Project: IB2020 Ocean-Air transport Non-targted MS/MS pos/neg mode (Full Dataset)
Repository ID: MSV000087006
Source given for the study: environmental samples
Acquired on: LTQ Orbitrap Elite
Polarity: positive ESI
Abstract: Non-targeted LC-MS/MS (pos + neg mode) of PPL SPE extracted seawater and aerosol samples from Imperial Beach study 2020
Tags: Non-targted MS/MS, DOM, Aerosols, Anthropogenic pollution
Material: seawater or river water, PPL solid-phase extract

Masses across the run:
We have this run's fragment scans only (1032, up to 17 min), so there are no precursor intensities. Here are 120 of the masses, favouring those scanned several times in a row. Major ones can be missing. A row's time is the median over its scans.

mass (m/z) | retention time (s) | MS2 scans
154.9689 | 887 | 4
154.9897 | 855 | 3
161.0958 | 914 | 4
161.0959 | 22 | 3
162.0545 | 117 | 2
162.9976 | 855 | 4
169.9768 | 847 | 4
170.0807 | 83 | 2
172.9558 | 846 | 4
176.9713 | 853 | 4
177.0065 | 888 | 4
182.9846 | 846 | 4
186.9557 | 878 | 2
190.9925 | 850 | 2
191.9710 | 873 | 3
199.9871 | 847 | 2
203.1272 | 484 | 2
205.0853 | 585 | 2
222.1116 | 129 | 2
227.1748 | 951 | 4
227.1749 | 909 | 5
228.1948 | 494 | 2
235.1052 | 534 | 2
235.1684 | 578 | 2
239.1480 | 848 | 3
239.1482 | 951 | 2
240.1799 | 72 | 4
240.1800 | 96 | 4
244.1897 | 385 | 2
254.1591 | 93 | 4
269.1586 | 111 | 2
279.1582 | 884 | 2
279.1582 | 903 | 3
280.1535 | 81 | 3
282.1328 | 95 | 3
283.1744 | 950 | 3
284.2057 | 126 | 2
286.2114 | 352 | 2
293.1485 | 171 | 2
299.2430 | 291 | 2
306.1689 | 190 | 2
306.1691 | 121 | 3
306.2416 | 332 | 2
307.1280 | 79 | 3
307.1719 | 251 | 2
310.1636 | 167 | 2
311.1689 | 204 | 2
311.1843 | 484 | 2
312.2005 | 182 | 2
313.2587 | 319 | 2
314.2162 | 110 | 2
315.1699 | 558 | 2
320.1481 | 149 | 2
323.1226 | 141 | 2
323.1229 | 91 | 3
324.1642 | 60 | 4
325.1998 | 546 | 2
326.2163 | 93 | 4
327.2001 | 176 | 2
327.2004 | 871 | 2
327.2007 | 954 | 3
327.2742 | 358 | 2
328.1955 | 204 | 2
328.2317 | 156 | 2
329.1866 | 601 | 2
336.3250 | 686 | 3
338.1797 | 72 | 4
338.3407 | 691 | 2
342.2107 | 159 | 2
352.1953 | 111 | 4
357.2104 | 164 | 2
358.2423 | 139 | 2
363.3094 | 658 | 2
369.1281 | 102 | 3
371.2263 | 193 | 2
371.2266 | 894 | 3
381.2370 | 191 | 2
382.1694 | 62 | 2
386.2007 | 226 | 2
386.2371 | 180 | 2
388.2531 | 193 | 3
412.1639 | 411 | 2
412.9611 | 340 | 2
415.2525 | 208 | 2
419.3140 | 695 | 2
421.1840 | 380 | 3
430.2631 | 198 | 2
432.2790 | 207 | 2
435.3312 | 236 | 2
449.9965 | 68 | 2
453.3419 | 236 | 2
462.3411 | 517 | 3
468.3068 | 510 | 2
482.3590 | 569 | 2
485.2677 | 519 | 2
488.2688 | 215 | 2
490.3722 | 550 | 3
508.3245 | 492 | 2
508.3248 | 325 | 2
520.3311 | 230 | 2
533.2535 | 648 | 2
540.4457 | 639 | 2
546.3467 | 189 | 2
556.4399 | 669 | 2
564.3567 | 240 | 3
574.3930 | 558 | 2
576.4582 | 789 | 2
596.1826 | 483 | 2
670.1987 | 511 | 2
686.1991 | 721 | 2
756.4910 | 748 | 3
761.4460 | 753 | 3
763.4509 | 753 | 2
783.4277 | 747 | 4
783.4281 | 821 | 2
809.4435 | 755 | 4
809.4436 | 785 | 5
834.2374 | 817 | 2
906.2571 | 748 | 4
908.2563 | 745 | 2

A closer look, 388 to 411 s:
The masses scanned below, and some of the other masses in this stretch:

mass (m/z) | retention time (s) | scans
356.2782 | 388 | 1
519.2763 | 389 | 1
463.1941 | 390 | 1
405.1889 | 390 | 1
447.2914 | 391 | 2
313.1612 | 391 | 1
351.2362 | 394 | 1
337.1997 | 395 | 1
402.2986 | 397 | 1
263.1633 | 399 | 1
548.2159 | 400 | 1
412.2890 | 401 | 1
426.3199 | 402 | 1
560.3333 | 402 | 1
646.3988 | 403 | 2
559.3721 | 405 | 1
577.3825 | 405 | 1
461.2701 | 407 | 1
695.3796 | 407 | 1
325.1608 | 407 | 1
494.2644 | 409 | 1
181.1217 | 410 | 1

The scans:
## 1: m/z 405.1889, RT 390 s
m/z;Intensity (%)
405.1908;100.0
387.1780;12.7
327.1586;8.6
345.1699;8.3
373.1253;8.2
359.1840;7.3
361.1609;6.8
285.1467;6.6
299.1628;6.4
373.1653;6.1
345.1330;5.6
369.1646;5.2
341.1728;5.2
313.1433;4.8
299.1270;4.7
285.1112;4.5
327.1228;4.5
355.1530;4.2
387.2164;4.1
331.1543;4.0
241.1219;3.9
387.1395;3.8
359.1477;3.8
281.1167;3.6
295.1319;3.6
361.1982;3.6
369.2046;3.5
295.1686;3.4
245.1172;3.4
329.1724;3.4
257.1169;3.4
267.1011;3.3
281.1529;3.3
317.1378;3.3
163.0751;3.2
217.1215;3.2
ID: Mass differences fit H2O to 387.1780, CO2 to 361.1982, CH2O2 + H2O to 341.1728.

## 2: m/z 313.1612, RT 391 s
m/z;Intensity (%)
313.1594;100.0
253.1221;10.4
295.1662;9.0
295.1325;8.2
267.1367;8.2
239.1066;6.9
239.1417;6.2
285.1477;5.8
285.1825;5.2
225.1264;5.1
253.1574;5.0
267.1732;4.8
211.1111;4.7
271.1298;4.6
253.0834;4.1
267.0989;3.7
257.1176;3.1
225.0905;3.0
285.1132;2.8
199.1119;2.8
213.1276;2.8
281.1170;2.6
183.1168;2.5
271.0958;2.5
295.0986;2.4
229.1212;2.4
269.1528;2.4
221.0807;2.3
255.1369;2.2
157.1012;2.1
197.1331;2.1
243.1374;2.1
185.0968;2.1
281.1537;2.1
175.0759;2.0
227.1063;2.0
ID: Best ion formula, uncertain: C14H26NaO6+. Another ion of the same compound would help confirm this.

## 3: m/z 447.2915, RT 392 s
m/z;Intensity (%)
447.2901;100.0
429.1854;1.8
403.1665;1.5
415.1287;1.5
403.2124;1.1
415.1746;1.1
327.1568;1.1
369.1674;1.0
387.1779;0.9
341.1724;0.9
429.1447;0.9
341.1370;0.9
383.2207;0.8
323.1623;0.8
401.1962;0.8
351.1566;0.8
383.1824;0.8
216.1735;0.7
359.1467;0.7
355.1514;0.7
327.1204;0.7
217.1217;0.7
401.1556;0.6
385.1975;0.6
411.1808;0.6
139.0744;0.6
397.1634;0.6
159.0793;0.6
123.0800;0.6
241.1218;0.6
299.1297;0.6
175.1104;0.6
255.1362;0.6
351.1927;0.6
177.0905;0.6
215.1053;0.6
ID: Composition C21H44NaO8+; not identified further. Another ion of the same compound would help confirm this.

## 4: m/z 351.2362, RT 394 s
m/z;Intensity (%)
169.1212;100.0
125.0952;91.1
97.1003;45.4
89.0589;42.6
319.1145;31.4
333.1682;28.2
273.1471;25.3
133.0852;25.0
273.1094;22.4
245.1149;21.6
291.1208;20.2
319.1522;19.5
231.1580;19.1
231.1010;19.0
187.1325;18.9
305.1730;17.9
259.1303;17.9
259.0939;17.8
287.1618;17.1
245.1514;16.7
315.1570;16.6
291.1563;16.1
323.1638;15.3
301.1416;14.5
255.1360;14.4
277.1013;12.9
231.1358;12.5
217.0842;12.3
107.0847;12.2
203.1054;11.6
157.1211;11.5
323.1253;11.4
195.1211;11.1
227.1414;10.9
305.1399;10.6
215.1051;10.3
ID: C17H35O7+; most likely C17H34O7 as [M+H]+. No structure assigned.

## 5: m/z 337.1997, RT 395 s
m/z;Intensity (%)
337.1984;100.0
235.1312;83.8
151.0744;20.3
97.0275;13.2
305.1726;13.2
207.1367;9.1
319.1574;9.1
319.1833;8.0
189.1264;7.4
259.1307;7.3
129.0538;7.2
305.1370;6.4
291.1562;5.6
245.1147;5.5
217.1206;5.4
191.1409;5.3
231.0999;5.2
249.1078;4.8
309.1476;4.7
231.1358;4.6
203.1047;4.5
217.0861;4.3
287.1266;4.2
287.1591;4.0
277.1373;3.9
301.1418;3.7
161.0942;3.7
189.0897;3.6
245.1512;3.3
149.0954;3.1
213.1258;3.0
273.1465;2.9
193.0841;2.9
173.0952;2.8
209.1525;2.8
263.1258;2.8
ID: C19H29O5+; most likely C19H28O5 as [M+H]+. No structure assigned. Confidence 0.80.
Fragment ions: 337.1984: C19H29O5+ (precursor) | 305.1726: C18H25O4+ (loss of CH4O) | 291.1562: C17H23O4+ (loss of C2H6O) | 259.1307: C16H19O3+ | 235.1312: C14H19O3+ | 231.1358: C15H19O2+ | 217.1206: C14H17O2+ | 207.1367: C13H19O2+ | 203.1047: C13H15O2+ | 191.1409: C13H19O+ | 189.1264: C13H17O+ | 189.0897: C12H13O2+ | 161.0942: C11H13O+ | 151.0744: C9H11O2+ | 129.0538: C6H9O3+ | 97.0275: C5H5O2+

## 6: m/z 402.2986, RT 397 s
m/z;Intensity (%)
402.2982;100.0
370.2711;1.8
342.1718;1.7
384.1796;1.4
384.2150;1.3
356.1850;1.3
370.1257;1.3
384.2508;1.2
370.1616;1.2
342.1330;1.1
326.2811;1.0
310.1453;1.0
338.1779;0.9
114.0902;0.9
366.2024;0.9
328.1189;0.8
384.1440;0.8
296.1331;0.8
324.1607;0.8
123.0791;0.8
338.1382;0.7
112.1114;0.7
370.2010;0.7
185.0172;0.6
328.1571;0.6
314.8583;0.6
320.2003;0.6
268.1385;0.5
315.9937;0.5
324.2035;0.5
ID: Best ion formula, uncertain: C25H40NO3+. This scan alone may not settle the call.

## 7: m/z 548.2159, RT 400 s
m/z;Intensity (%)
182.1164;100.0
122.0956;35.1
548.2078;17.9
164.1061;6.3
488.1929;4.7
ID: Tentative formulas, best first: C20H38NO16+ 0.78; C33H30N3O5+ 0.18. If C20H38NO16+: fragment formulas: 488.1929 C18H34NO14+, 182.1164 C10H16NO2+, 164.1061 C10H14NO+, 122.0956 C8H12N+.

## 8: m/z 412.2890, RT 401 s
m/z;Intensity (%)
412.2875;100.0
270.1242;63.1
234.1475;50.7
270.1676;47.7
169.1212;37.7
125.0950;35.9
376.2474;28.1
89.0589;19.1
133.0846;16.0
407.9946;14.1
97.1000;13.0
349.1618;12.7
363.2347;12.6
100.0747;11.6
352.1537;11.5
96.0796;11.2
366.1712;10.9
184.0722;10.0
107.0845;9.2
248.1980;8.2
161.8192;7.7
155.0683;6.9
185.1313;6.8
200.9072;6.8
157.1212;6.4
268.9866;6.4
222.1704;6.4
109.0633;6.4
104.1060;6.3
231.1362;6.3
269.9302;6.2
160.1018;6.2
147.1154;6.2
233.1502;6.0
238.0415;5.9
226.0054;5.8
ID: Composition C19H42NO8+; not identified further. This scan alone may not settle the call.

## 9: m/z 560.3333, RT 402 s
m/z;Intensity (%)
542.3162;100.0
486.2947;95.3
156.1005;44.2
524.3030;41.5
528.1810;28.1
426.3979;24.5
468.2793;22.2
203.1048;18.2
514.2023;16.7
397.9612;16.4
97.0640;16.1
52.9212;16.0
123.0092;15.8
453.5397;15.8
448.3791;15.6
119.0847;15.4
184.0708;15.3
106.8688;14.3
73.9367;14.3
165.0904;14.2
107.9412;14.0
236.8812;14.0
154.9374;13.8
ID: Small ions: 156.1005 C8H14NO2+, 119.0847 C9H11+, 97.0640 C6H9O+.

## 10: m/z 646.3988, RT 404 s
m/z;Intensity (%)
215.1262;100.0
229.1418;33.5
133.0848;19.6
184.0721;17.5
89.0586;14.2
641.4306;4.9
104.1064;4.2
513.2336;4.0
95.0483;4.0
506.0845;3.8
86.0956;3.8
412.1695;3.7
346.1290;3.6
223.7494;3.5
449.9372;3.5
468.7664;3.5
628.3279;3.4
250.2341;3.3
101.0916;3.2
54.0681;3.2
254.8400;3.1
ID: C29H60NO14+; most likely C29H56O14 as [M+NH4]+. No structure assigned. This scan alone may not settle the call. Confidence 0.92.
Structure candidates for C29H56O14 [M+NH4]+, most likely first: COC(=O)CCCCCCC(=O)OCCOCCOCCOCCOCCOCCOCCOCCOCCOCCO (in silico) 7% | O=C(O)CCCCCCCC(=O)OCCOCCOCCOCCOCCOCCOCCOCCOCCOCCO (in silico) 3% | other 90%
Fragment ions: 229.1418: C12H21O4+ | 215.1262: C11H19O4+ | 133.0848: C6H13O3+ | 95.0483: C6H7O+ | 89.0586: C4H9O2+

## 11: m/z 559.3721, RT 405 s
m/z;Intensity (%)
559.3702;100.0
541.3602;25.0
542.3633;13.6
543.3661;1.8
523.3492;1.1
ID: Best ion formula, uncertain: C32H51N2O6+. Confidence 0.57.
Structure candidates for C32H50N2O6 [M+H]+, most likely first: CC1CC(C)CC(C)C(O)C(C#N)=CC=CCC(C2CCCC2C(=O)N2CCOCC2)OC(=O)CC(O)C(C)C1 12% | CC1(C)CC(C(CC(=O)O)NC(=O)CON=C2C=C3CCC4C(CCC5(C)C4CCC5(C)O)C3(C)CC2)CCO1 4% | other 84%
Fragment ions: 559.3702: C32H51N2O6+ (precursor) | 541.3602: C32H49N2O5+ (loss of H2O) | 523.3492: C32H47N2O4+ (loss of 2 H2O)

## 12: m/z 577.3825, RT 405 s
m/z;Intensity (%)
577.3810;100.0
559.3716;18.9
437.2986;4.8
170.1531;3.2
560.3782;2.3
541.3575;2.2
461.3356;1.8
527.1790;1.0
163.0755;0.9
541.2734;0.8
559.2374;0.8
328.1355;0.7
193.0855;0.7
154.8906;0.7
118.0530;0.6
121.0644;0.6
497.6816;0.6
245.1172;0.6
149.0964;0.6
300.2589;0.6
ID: Best ion formula, uncertain: C32H53N2O7+. Confidence 0.66.
Fragment ions: 577.3810: C32H53N2O7+ (precursor) | 560.3782: C32H52N2O6+• | 559.3716: C32H51N2O6+ (loss of H2O) | 461.3356: C27H45N2O4+ | 437.2986: C24H41N2O5+ | 170.1531: C10H20NO+

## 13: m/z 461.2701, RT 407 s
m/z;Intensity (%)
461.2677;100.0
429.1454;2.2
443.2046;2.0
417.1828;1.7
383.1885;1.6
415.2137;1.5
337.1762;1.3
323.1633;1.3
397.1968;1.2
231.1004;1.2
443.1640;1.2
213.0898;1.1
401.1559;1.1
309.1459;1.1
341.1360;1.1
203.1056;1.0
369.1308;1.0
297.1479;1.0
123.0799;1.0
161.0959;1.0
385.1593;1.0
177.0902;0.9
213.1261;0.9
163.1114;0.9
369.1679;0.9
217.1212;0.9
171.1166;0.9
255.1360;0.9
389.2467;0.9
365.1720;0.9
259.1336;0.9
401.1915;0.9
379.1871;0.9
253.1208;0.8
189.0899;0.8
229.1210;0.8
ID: Best ion formula, uncertain: C21H42NaO9+. This scan alone may not settle the call.

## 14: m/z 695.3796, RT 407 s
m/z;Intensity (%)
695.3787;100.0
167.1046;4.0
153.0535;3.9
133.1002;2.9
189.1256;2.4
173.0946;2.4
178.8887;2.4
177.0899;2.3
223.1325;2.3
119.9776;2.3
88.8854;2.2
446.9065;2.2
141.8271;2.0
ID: C31H60NaO15+; most likely C31H60O15 as [M+Na]+. No structure assigned. Another ion of the same compound would help confirm this. Confidence 0.93.
Fragment ions: 695.3787: C31H60NaO15+ (precursor) | 189.1256: C13H17O+ | 177.0899: C11H13O2+ | 173.0946: C12H13O+ | 167.1046: C10H15O2+ | 153.0535: C8H9O3+ | 133.1002: C10H13+

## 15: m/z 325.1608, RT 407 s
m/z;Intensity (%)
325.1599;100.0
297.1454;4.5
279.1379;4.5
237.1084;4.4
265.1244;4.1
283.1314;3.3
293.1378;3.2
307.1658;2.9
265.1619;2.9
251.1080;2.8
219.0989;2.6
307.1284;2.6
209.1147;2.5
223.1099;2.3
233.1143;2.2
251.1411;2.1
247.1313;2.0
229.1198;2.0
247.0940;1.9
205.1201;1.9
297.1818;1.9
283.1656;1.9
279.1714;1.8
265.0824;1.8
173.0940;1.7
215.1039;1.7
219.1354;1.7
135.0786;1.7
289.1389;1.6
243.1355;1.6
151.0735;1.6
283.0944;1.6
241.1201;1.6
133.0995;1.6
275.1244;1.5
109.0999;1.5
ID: Best ion formula, uncertain: C15H26NaO6+. This scan alone may not settle the call.

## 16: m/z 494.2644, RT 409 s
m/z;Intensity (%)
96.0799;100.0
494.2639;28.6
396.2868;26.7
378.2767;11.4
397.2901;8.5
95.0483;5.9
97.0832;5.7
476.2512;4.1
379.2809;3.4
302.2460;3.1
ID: Mass differences fit H3PO4 to 396.2868. Small ions: 96.0799 C6H10N+, 95.0483 C6H7O+.

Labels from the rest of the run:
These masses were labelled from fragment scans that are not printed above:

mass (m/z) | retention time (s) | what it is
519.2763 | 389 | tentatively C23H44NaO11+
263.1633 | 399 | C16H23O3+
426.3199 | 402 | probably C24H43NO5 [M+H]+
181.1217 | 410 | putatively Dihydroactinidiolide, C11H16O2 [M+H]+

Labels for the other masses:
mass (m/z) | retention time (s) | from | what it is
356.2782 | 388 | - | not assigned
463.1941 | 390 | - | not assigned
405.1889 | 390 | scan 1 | not assigned
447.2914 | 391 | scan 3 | probably C21H44NaO8+
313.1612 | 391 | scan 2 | tentatively C14H26NaO6+
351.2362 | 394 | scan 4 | probably C17H34O7 [M+H]+
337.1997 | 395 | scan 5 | probably C19H28O5 [M+H]+
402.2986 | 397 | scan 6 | tentatively C25H40NO3+
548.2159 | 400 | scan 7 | not assigned
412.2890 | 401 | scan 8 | probably C19H42NO8+
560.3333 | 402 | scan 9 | not assigned
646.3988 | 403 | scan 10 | probably C29H56O14 [M+NH4]+
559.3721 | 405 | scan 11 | tentatively C32H51N2O6+
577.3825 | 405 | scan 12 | tentatively C32H53N2O7+
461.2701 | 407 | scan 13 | tentatively C21H42NaO9+
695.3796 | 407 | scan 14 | probably C31H60O15 [M+Na]+
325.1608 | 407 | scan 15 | tentatively C15H26NaO6+
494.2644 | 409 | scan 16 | not assigned